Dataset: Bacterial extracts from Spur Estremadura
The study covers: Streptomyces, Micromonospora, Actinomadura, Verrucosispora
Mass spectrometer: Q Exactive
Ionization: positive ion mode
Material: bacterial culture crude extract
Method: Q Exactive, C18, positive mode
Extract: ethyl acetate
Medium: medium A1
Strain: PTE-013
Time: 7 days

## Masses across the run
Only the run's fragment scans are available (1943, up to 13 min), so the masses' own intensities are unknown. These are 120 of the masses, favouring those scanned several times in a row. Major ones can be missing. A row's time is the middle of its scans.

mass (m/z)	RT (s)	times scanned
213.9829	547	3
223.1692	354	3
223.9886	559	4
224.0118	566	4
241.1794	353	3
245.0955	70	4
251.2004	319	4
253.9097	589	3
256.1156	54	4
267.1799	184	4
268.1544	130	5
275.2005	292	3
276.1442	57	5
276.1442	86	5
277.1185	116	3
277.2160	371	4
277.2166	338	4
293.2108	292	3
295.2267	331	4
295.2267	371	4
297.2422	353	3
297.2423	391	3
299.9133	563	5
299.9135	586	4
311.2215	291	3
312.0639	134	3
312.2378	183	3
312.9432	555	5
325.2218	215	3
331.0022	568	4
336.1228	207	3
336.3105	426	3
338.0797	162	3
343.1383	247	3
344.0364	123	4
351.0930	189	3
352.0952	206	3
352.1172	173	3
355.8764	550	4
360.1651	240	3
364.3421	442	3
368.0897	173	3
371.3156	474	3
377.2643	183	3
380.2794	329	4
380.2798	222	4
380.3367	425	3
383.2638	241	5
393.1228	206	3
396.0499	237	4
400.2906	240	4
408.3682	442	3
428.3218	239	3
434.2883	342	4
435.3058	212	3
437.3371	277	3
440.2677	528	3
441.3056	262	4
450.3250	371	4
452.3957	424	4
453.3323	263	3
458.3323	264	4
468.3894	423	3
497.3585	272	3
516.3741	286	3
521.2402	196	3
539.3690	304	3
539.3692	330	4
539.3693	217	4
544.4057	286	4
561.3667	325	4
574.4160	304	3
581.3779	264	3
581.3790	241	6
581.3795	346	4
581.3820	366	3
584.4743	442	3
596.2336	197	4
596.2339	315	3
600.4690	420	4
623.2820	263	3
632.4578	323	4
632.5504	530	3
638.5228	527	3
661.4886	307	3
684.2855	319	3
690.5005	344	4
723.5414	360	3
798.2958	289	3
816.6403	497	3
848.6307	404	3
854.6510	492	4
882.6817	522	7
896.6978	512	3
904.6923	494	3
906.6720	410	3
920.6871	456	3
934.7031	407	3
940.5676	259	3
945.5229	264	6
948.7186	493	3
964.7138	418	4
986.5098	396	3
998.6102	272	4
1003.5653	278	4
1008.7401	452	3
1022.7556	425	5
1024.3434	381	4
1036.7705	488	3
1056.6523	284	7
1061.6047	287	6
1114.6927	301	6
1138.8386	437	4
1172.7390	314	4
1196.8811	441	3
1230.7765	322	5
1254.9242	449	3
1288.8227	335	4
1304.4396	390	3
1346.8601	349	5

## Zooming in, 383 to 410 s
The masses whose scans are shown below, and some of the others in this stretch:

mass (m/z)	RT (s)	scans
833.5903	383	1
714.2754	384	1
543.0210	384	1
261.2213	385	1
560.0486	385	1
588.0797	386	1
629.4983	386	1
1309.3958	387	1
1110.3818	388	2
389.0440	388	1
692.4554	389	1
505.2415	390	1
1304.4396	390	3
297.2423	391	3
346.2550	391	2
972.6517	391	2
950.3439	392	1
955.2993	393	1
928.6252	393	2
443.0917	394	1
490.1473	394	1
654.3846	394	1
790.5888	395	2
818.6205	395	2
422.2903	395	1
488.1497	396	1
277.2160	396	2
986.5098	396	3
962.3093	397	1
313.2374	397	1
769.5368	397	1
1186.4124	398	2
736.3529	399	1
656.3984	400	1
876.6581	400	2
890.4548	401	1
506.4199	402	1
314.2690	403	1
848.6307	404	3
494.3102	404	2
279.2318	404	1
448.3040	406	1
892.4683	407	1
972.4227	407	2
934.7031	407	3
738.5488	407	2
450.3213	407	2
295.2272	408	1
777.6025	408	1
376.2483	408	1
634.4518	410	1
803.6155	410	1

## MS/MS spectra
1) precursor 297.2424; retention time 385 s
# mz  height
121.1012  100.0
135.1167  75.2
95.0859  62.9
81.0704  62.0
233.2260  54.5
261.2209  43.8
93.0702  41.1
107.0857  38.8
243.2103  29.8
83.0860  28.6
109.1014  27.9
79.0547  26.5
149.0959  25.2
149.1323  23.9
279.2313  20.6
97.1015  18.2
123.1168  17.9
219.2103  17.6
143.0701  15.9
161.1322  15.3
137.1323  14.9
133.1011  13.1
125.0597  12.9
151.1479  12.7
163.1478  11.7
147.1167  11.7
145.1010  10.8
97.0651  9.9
Composition C18H33O3+; not identified further. (p = 1.00).
Assigned peaks:
279.2313: C18H31O2+ (loss of H2O)
261.2209: C18H29O+ (loss of 2 H2O)
243.2103: C18H27+ (loss of 3 H2O)
233.2260: C17H29+ (loss of CH2O2 + H2O)
219.2103: C16H27+ (loss of C2H6O3)
163.1478: C12H19+ (loss of C6H14O3)
161.1322: C12H17+
151.1479: C11H19+ (loss of C7H14O3)
149.1323: C11H17+ (loss of C7H16O3)
149.0959: C10H13O+
147.1167: C11H15+
145.1010: C11H13+
143.0701: C7H11O3+ (loss of C11H22)
137.1323: C10H17+ (loss of C8H16O3)
135.1167: C10H15+ (loss of C8H18O3)
133.1011: C10H13+
125.0597: C7H9O2+ (loss of C11H24O)
123.1168: C9H15+ (loss of C9H18O3)
121.1012: C9H13+ (loss of C9H20O3)
109.1014: C8H13+ (loss of C10H20O3)
107.0857: C8H11+ (loss of C10H22O3)
97.1015: C7H13+
97.0651: C6H9O+
95.0859: C7H11+
93.0702: C7H9+
83.0860: C6H11+
81.0704: C6H9+
79.0547: C6H7+

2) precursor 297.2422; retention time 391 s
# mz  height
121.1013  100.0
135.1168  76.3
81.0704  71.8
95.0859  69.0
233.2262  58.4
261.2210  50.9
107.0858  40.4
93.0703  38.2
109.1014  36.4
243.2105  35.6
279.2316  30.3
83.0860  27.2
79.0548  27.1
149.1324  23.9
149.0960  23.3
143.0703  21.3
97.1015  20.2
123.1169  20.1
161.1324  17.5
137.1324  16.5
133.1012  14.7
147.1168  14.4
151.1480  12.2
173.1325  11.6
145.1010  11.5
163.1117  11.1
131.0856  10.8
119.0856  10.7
Composition C18H33O3+; not identified further. (p = 1.00).
Assigned peaks:
279.2316: C18H31O2+ (loss of H2O)
261.2210: C18H29O+ (loss of 2 H2O)
243.2105: C18H27+ (loss of 3 H2O)
233.2262: C17H29+ (loss of CH2O2 + H2O)
163.1117: C11H15O+
161.1324: C12H17+
151.1480: C11H19+ (loss of C7H14O3)
149.1324: C11H17+ (loss of C7H16O3)
149.0960: C10H13O+
147.1168: C11H15+
145.1010: C11H13+
143.0703: C7H11O3+ (loss of C11H22)
137.1324: C10H17+ (loss of C8H16O3)
135.1168: C10H15+ (loss of C8H18O3)
133.1012: C10H13+
131.0856: C10H11+
123.1169: C9H15+ (loss of C9H18O3)
121.1013: C9H13+ (loss of C9H20O3)
119.0856: C9H11+
109.1014: C8H13+ (loss of C10H20O3)
107.0858: C8H11+ (loss of C10H22O3)
97.1015: C7H13+
95.0859: C7H11+
93.0703: C7H9+
83.0860: C6H11+
81.0704: C6H9+
79.0548: C6H7+

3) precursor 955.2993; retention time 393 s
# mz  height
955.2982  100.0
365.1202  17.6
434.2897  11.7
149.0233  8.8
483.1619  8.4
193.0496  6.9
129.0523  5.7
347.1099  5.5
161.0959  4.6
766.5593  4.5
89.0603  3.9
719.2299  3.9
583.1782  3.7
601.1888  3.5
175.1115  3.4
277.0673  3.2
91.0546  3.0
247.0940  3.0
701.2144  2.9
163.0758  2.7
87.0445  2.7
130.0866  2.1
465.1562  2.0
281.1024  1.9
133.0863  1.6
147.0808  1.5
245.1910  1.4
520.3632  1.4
Small ions: 133.0863 C6H13O3+, 130.0866 C6H12NO2+, 91.0546 C7H7+, 89.0603 C4H9O2+, 87.0445 C4H7O2+. Often a marker: 91.0546 (benzyl or tropylium), 89.0603 (polyethylene glycol unit); isomers are possible.

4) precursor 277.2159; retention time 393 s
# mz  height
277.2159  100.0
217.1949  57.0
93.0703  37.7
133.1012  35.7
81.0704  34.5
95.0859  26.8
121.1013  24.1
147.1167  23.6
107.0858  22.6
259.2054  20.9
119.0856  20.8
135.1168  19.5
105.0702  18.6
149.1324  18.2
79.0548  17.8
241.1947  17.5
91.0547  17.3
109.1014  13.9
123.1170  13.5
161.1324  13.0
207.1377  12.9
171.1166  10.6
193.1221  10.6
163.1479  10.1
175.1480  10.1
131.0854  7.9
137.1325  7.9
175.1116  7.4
Composition C18H29O2+; not identified further. (p = 1.00).
Assigned peaks:
277.2159: precursor
259.2054: C18H27O+ (loss of H2O)
241.1947: C18H25+ (loss of 2 H2O)
217.1949: C16H25+ (loss of C2H4O2)
207.1377: C13H19O2+ (loss of C5H10)
193.1221: C12H17O2+ (loss of C6H12)
175.1480: C13H19+ (loss of C5H10O2)
175.1116: C12H15O+ (loss of C6H14O)
163.1479: C12H19+ (loss of C6H10O2)
161.1324: C12H17+ (loss of C6H12O2)
149.1324: C11H17+ (loss of C7H12O2)
147.1167: C11H15+ (loss of C7H14O2)
137.1325: C10H17+ (loss of C8H12O2)
135.1168: C10H15+ (loss of C8H14O2)
133.1012: C10H13+ (loss of C8H16O2)
131.0854: C10H11+ (loss of C8H18O2)
123.1170: C9H15+ (loss of C9H14O2)
121.1013: C9H13+ (loss of C9H16O2)
119.0856: C9H11+ (loss of C9H18O2)
109.1014: C8H13+ (loss of C10H16O2)
107.0858: C8H11+ (loss of C10H18O2)
105.0702: C8H9+ (loss of C10H20O2)
95.0859: C7H11+ (loss of C11H18O2)
93.0703: C7H9+ (loss of C11H20O2)
91.0547: C7H7+ (loss of C11H22O2)
81.0704: C6H9+ (loss of C12H20O2)
79.0548: C6H7+ (loss of C12H22O2)

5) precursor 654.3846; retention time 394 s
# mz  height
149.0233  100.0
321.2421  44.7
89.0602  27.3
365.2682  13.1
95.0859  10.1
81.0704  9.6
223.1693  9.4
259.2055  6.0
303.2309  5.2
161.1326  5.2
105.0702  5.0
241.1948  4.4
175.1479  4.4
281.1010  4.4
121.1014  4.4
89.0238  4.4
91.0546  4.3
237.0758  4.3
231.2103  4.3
Formula candidates: C34H56NO11+, score 0.74. Top candidate: [M+NH4]+ of C34H52O11. Under C34H56NO11+: peaks explained: 365.2682 C22H37O4+, 321.2421 C20H33O3+, 303.2309 C20H31O2+, 281.1010 C14H17O6+, 259.2055 C18H27O+, 241.1948 C18H25+, 237.0758 C12H13O5+, 231.2103 C17H27+, 223.1693 C14H23O2+, 175.1479 C13H19+, 161.1326 C12H17+, 149.0233 C8H5O3+, 121.1014 C9H13+, 105.0702 C8H9+, 95.0859 C7H11+, 91.0546 C7H7+, 89.0602 C4H9O2+, 89.0238 C3H5O3+, 81.0704 C6H9+.

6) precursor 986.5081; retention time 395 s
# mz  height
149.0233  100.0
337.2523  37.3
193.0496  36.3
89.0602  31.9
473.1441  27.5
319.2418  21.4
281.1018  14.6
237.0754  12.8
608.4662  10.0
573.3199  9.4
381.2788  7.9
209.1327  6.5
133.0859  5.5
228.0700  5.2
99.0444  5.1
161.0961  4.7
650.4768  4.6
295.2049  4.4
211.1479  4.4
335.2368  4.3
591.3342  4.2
Small ions: 133.0859 C6H13O3+, 99.0444 C5H7O2+, 89.0602 C4H9O2+. Often a marker: 89.0602 (polyethylene glycol unit); isomers are possible.

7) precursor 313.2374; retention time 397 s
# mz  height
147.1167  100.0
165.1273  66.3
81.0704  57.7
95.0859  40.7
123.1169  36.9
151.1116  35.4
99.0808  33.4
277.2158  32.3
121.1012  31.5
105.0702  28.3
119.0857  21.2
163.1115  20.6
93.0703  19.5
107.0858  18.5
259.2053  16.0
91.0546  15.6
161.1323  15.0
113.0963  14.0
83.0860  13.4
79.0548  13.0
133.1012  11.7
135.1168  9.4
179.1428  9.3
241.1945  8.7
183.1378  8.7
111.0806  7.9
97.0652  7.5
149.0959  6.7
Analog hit: FA 18:2;O3 | [M+H-H2O]+ | delta +2.0157 | +H2. That gives C18H33O4+. Treat the relationship as a lead only.
Assigned peaks:
277.2158: C18H29O2+ (loss of 2 H2O)
259.2053: C18H27O+ (loss of 3 H2O)
241.1945: C18H25+
179.1428: C12H19O+ (loss of C6H14O3)
165.1273: C11H17O+ (loss of C7H16O3)
163.1115: C11H15O+
161.1323: C12H17+
151.1116: C10H15O+ (loss of C8H18O3)
149.0959: C10H13O+
147.1167: C11H15+
135.1168: C10H15+ (loss of C8H18O4)
133.1012: C10H13+
123.1169: C9H15+ (loss of C9H18O4)
121.1012: C9H13+ (loss of C9H20O4)
119.0857: C9H11+
113.0963: C7H13O+
111.0806: C7H11O+
107.0858: C8H11+
105.0702: C8H9+
99.0808: C6H11O+
97.0652: C6H9O+
95.0859: C7H11+
93.0703: C7H9+
91.0546: C7H7+
83.0860: C6H11+
81.0704: C6H9+
79.0548: C6H7+

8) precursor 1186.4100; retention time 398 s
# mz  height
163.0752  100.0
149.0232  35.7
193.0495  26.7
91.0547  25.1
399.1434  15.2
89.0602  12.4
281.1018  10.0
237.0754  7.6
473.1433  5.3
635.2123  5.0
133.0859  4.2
Small ions: 91.0547 C7H7+, 89.0602 C4H9O2+. Often a marker: 91.0547 (benzyl or tropylium); isomers are possible.

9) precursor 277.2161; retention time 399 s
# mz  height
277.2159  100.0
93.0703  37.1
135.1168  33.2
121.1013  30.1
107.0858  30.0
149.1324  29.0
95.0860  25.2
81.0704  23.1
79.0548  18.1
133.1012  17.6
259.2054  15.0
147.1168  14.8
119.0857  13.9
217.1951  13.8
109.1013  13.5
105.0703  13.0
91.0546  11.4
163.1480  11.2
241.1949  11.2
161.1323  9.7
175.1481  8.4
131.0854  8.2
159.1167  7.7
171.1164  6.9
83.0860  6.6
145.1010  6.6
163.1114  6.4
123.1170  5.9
Composition C18H29O2+; not identified further. (p = 1.00).
Assigned peaks:
277.2159: precursor
259.2054: C18H27O+ (loss of H2O)
241.1949: C18H25+ (loss of 2 H2O)
217.1951: C16H25+ (loss of C2H4O2)
175.1481: C13H19+ (loss of C5H10O2)
163.1480: C12H19+ (loss of C6H10O2)
163.1114: C11H15O+ (loss of C7H14O)
161.1323: C12H17+ (loss of C6H12O2)
159.1167: C12H15+ (loss of C6H14O2)
149.1324: C11H17+ (loss of C7H12O2)
147.1168: C11H15+ (loss of C7H14O2)
145.1010: C11H13+ (loss of C7H16O2)
135.1168: C10H15+ (loss of C8H14O2)
133.1012: C10H13+ (loss of C8H16O2)
131.0854: C10H11+ (loss of C8H18O2)
123.1170: C9H15+ (loss of C9H14O2)
121.1013: C9H13+ (loss of C9H16O2)
119.0857: C9H11+ (loss of C9H18O2)
109.1013: C8H13+ (loss of C10H16O2)
107.0858: C8H11+ (loss of C10H18O2)
105.0703: C8H9+ (loss of C10H20O2)
95.0860: C7H11+ (loss of C11H18O2)
93.0703: C7H9+ (loss of C11H20O2)
91.0546: C7H7+ (loss of C11H22O2)
83.0860: C6H11+ (loss of C12H18O2)
81.0704: C6H9+ (loss of C12H20O2)
79.0548: C6H7+ (loss of C12H22O2)

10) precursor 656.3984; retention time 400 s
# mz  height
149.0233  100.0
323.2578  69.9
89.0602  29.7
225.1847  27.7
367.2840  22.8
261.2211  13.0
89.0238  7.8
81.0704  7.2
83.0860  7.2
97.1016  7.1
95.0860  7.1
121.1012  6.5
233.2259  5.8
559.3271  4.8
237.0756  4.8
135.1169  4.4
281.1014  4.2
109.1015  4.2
Small ions: 121.1012 C9H13+, 97.1016 C7H13+, 95.0860 C7H11+, 89.0602 C4H9O2+, 89.0238 C3H5O3+, 83.0860 C6H11+, 81.0704 C6H9+. Often a marker: 89.0602 (polyethylene glycol unit); isomers are possible.

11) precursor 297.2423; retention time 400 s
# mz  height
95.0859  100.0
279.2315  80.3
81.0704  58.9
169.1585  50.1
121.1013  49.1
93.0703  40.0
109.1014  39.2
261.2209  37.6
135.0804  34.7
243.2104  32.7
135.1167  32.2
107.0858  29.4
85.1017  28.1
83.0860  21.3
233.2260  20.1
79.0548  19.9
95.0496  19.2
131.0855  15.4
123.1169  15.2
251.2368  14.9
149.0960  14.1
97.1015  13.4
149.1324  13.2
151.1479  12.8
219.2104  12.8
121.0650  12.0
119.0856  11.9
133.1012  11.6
Composition C18H33O3+; not identified further. (p = 1.00).
Assigned peaks:
279.2315: C18H31O2+ (loss of H2O)
261.2209: C18H29O+ (loss of 2 H2O)
251.2368: C17H31O+ (loss of CH2O2)
243.2104: C18H27+ (loss of 3 H2O)
233.2260: C17H29+ (loss of CH2O2 + H2O)
219.2104: C16H27+ (loss of C2H6O3)
169.1585: C11H21O+ (loss of C7H12O2)
151.1479: C11H19+ (loss of C7H14O3)
149.1324: C11H17+ (loss of C7H16O3)
149.0960: C10H13O+
135.1167: C10H15+ (loss of C8H18O3)
135.0804: C9H11O+
133.1012: C10H13+
131.0855: C10H11+
123.1169: C9H15+ (loss of C9H18O3)
121.1013: C9H13+ (loss of C9H20O3)
121.0650: C8H9O+
119.0856: C9H11+
109.1014: C8H13+ (loss of C10H20O3)
107.0858: C8H11+ (loss of C10H22O3)
97.1015: C7H13+
95.0859: C7H11+
95.0496: C6H7O+
93.0703: C7H9+
85.1017: C6H13+
83.0860: C6H11+
81.0704: C6H9+
79.0548: C6H7+

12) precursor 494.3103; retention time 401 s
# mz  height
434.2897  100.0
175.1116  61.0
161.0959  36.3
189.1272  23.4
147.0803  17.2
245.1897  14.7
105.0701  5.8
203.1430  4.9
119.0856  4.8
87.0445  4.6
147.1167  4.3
Composition C27H44NO7+; not identified further. (p = 0.93).
Assigned peaks:
434.2897: C25H40NO5+ (loss of C2H4O2)
245.1897: C17H25O+
203.1430: C14H19O+
189.1272: C13H17O+
175.1116: C12H15O+
161.0959: C11H13O+
147.1167: C11H15+
147.0803: C10H11O+
119.0856: C9H11+
105.0701: C8H9+
87.0445: C4H7O2+

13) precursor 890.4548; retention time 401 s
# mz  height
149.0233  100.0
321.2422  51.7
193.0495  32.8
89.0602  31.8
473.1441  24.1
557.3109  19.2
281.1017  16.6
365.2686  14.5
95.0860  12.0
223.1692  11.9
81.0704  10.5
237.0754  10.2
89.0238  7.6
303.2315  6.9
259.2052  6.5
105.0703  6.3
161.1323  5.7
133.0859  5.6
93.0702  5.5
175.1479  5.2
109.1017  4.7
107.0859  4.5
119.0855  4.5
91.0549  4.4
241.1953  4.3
Small ions: 161.1323 C12H17+, 133.0859 C6H13O3+, 105.0703 C8H9+, 95.0860 C7H11+, 93.0702 C7H9+, 89.0602 C4H9O2+, 89.0238 C3H5O3+, 81.0704 C6H9+. Often a marker: 89.0602 (polyethylene glycol unit); isomers are possible.

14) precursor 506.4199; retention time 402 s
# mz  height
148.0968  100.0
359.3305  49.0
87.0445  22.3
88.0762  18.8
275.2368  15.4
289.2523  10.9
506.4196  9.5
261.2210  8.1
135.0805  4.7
The ion is best explained as C31H56NO4+.
Assigned peaks:
506.4196: precursor
359.3305: C25H43O+ (loss of C6H13NO3)
289.2523: C20H33O+
275.2368: C19H31O+
261.2210: C18H29O+
148.0968: C6H14NO3+
135.0805: C9H11O+
88.0762: C4H10NO+
87.0445: C4H7O2+

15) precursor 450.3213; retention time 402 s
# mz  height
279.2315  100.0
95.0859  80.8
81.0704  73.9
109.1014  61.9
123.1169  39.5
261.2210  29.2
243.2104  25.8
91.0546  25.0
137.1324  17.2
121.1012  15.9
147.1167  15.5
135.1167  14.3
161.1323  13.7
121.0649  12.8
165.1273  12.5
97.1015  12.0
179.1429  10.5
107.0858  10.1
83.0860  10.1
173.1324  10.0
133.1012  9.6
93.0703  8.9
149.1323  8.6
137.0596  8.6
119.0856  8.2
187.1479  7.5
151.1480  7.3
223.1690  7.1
Composition C26H44NO5+; not identified further. (p = 1.00). Likely class: Fatty Acyls.
Assigned peaks:
279.2315: C18H31O2+ (loss of C8H13NO3)
261.2210: C18H29O+ (loss of C8H15NO4)
243.2104: C18H27+
223.1690: C14H23O2+
187.1479: C14H19+
179.1429: C12H19O+
173.1324: C13H17+
165.1273: C11H17O+
161.1323: C12H17+
151.1480: C11H19+
149.1323: C11H17+
147.1167: C11H15+
137.1324: C10H17+
137.0596: C8H9O2+
135.1167: C10H15+
133.1012: C10H13+
123.1169: C9H15+
121.1012: C9H13+
121.0649: C8H9O+
119.0856: C9H11+
109.1014: C8H13+
107.0858: C8H11+
97.1015: C7H13+
95.0859: C7H11+
93.0703: C7H9+
91.0546: C7H7+
83.0860: C6H11+
81.0704: C6H9+

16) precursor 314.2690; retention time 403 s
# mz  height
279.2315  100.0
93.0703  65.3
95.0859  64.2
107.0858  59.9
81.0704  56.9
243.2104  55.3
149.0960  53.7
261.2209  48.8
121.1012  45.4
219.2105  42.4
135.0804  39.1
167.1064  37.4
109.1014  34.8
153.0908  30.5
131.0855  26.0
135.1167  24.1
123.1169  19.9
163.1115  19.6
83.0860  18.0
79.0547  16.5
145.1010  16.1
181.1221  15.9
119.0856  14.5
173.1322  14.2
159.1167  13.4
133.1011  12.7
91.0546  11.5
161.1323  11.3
Ion C18H36NO3+, likely [M+NH4]+ of C18H32O3; structure open. (p = 0.98).
Assigned peaks:
279.2315: C18H31O2+ (loss of H2O + NH3)
261.2209: C18H29O+ (loss of 2 H2O + NH3)
243.2104: C18H27+
219.2105: C16H27+
167.1064: C10H15O2+
163.1115: C11H15O+
161.1323: C12H17+
159.1167: C12H15+
153.0908: C9H13O2+
149.0960: C10H13O+
145.1010: C11H13+
135.1167: C10H15+
135.0804: C9H11O+
133.1011: C10H13+
131.0855: C10H11+
123.1169: C9H15+ (loss of C9H21NO3)
121.1012: C9H13+
119.0856: C9H11+
109.1014: C8H13+
107.0858: C8H11+
95.0859: C7H11+
93.0703: C7H9+
91.0546: C7H7+
83.0860: C6H11+
81.0704: C6H9+
79.0547: C6H7+

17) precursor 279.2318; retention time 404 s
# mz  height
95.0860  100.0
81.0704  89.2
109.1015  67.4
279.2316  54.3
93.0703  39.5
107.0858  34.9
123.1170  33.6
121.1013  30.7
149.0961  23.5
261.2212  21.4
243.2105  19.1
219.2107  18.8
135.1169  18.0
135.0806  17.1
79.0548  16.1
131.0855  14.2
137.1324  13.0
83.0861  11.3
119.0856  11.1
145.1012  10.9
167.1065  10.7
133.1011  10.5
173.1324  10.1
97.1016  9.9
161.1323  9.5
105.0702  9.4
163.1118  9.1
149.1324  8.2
Comes out with scan 16, and the two masses fit one molecule, C18H32O3, as [M+NH4]+ there and [M+H-H2O]+ here. That would make the ion C18H31O2+.
Assigned peaks:
279.2316: precursor
261.2212: C18H29O+ (loss of H2O)
243.2105: C18H27+ (loss of 2 H2O)
219.2107: C16H27+ (loss of C2H4O2)
167.1065: C10H15O2+ (loss of C8H16)
163.1118: C11H15O+ (loss of C7H16O)
161.1323: C12H17+ (loss of C6H14O2)
149.1324: C11H17+ (loss of C7H14O2)
149.0961: C10H13O+ (loss of C8H18O)
145.1012: C11H13+
137.1324: C10H17+ (loss of C8H14O2)
135.1169: C10H15+ (loss of C8H16O2)
135.0806: C9H11O+ (loss of C9H20O)
133.1011: C10H13+ (loss of C8H18O2)
131.0855: C10H11+
123.1170: C9H15+ (loss of C9H16O2)
121.1013: C9H13+ (loss of C9H18O2)
119.0856: C9H11+ (loss of C9H20O2)
109.1015: C8H13+ (loss of C10H18O2)
107.0858: C8H11+ (loss of C10H20O2)
105.0702: C8H9+ (loss of C10H22O2)
97.1016: C7H13+ (loss of C11H18O2)
95.0860: C7H11+ (loss of C11H20O2)
93.0703: C7H9+ (loss of C11H22O2)
83.0861: C6H11+ (loss of C12H20O2)
81.0704: C6H9+ (loss of C12H22O2)
79.0548: C6H7+

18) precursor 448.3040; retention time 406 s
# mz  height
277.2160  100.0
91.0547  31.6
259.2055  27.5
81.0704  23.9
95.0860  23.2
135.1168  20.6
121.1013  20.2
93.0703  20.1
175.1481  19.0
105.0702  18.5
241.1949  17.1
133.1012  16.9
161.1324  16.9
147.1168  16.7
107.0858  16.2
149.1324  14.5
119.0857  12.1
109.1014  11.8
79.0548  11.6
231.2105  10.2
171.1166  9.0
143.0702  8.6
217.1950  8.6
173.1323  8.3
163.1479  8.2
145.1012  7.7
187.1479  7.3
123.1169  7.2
Small ions: 173.1323 C13H17+, 171.1166 C13H15+, 163.1479 C12H19+, 161.1324 C12H17+, 149.1324 C11H17+, 147.1168 C11H15+, 145.1012 C11H13+, 143.0702 C7H11O3+, 135.1168 C10H15+, 133.1012 C10H13+, 123.1169 C9H15+, 121.1013 C9H13+, 119.0857 C9H11+, 109.1014 C8H13+, 107.0858 C8H11+, 105.0702 C8H9+, 95.0860 C7H11+, 93.0703 C7H9+, 91.0547 C7H7+, 81.0704 C6H9+, 79.0548 C6H7+. Often a marker: 91.0547 (benzyl or tropylium); isomers are possible. Formula candidates: C26H42NO5+, score 0.47.

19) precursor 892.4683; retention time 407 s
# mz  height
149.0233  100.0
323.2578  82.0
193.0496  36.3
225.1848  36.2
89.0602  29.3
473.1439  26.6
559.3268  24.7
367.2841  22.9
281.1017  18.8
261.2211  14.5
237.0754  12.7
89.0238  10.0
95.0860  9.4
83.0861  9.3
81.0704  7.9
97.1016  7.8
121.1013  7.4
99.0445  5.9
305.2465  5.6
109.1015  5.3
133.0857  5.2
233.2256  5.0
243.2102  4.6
Small ions: 133.0857 C6H13O3+, 121.1013 C9H13+, 109.1015 C8H13+, 99.0445 C5H7O2+, 97.1016 C7H13+, 95.0860 C7H11+, 89.0602 C4H9O2+, 89.0238 C3H5O3+, 83.0861 C6H11+, 81.0704 C6H9+. Often a marker: 89.0602 (polyethylene glycol unit); isomers are possible.

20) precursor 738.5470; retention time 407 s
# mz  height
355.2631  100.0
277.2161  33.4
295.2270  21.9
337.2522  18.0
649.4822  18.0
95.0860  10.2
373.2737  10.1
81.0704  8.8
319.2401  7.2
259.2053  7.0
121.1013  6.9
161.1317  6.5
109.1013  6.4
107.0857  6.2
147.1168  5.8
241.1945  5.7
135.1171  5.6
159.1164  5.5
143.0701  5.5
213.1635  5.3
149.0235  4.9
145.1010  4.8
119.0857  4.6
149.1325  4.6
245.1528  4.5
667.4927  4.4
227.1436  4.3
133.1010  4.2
Small ions: 159.1164 C12H15+, 147.1168 C11H15+, 143.0701 C7H11O3+, 135.1171 C10H15+, 121.1013 C9H13+, 109.1013 C8H13+, 107.0857 C8H11+, 95.0860 C7H11+, 81.0704 C6H9+. Formula candidates: C40H77NNaO9+, score 0.13.

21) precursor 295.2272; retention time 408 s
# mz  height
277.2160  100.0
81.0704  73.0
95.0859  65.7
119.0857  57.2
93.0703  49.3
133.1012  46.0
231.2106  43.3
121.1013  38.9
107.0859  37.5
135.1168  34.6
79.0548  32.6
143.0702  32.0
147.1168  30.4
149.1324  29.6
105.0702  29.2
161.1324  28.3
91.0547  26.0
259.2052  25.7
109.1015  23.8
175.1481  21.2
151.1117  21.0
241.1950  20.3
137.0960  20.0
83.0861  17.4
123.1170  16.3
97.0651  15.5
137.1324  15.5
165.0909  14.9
Composition C18H31O3+; not identified further. (p = 1.00).
Assigned peaks:
277.2160: C18H29O2+ (loss of H2O)
259.2052: C18H27O+ (loss of 2 H2O)
241.1950: C18H25+ (loss of 3 H2O)
231.2106: C17H27+ (loss of CH2O2 + H2O)
175.1481: C13H19+ (loss of C5H12O3)
165.0909: C10H13O2+ (loss of C8H18O)
161.1324: C12H17+ (loss of C6H14O3)
151.1117: C10H15O+ (loss of C8H16O2)
149.1324: C11H17+ (loss of C7H14O3)
147.1168: C11H15+ (loss of C7H16O3)
143.0702: C7H11O3+ (loss of C11H20)
137.1324: C10H17+ (loss of C8H14O3)
137.0960: C9H13O+ (loss of C9H18O2)
135.1168: C10H15+ (loss of C8H16O3)
133.1012: C10H13+ (loss of C8H18O3)
123.1170: C9H15+ (loss of C9H16O3)
121.1013: C9H13+ (loss of C9H18O3)
119.0857: C9H11+ (loss of C9H20O3)
109.1015: C8H13+ (loss of C10H18O3)
107.0859: C8H11+ (loss of C10H20O3)
105.0702: C8H9+ (loss of C10H22O3)
97.0651: C6H9O+ (loss of C12H22O2)
95.0859: C7H11+
93.0703: C7H9+
91.0547: C7H7+
83.0861: C6H11+
81.0704: C6H9+
79.0548: C6H7+

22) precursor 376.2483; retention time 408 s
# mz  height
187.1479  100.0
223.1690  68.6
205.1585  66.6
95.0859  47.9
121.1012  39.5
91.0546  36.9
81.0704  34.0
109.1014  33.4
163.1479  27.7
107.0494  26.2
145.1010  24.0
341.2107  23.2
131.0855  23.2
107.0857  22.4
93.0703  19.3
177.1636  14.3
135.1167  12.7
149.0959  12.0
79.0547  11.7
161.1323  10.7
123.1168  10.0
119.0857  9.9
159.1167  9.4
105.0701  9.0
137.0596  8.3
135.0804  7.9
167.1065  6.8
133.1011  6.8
Composition C22H34NO4+; not identified further. (p = 0.99).
Assigned peaks:
341.2107: C22H29O3+ (loss of H2O + NH3)
223.1690: C14H23O2+ (loss of C8H11NO2)
205.1585: C14H21O+ (loss of C8H13NO3)
187.1479: C14H19+ (loss of C8H15NO4)
177.1636: C13H21+ (loss of C9H13NO4)
167.1065: C10H15O2+
163.1479: C12H19+
161.1323: C12H17+
159.1167: C12H15+
149.0959: C10H13O+
145.1010: C11H13+
137.0596: C8H9O2+
135.1167: C10H15+
135.0804: C9H11O+
133.1011: C10H13+
131.0855: C10H11+
123.1168: C9H15+
121.1012: C9H13+
119.0857: C9H11+
109.1014: C8H13+
107.0857: C8H11+
107.0494: C7H7O+
105.0701: C8H9+
95.0859: C7H11+
93.0703: C7H9+
91.0546: C7H7+
81.0704: C6H9+
79.0547: C6H7+

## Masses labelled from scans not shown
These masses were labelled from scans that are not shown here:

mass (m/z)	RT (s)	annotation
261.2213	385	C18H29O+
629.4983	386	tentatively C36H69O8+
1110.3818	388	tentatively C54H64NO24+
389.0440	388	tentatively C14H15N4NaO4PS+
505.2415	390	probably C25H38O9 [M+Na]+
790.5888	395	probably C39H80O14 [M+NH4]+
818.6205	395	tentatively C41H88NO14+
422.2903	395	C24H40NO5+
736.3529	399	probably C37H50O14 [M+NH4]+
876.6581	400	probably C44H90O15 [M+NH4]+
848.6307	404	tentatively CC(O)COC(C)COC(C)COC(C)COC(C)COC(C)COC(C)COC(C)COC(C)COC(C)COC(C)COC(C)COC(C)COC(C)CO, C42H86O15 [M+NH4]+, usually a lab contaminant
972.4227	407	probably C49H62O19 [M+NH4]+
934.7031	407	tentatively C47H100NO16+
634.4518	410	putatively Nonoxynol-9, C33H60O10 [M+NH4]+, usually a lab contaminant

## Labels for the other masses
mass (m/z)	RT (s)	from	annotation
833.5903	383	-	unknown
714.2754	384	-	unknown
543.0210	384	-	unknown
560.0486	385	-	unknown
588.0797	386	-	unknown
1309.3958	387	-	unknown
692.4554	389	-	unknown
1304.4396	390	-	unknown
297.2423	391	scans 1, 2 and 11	C18H33O3+
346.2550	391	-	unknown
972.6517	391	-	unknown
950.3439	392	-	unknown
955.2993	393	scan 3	unknown
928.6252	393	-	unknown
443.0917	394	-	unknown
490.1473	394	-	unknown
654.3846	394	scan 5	unknown
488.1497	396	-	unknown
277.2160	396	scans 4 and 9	C18H29O2+
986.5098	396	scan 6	unknown
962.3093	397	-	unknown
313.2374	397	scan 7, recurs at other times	C18H33O4+ (perhaps background, or a peak's tail)
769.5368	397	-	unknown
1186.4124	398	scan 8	unknown
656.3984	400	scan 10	unknown
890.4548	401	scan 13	unknown
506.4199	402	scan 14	C31H56NO4+
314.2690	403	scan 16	probably C18H32O3 [M+NH4]+
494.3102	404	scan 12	C27H44NO7+
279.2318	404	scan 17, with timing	probably [M+H-H2O]+ of the molecule that gives 314.2690 (C18H32O3)
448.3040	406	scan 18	unknown
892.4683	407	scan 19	unknown
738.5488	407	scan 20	unknown
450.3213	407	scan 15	C26H44NO5+
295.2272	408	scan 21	C18H31O3+
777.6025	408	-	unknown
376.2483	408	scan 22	C22H34NO4+
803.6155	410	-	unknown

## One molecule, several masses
- At 403 s, 2 masses probably come from one molecule, C18H32O3: 314.2690 [M+NH4]+ and 279.2318 [M+H-H2O]+.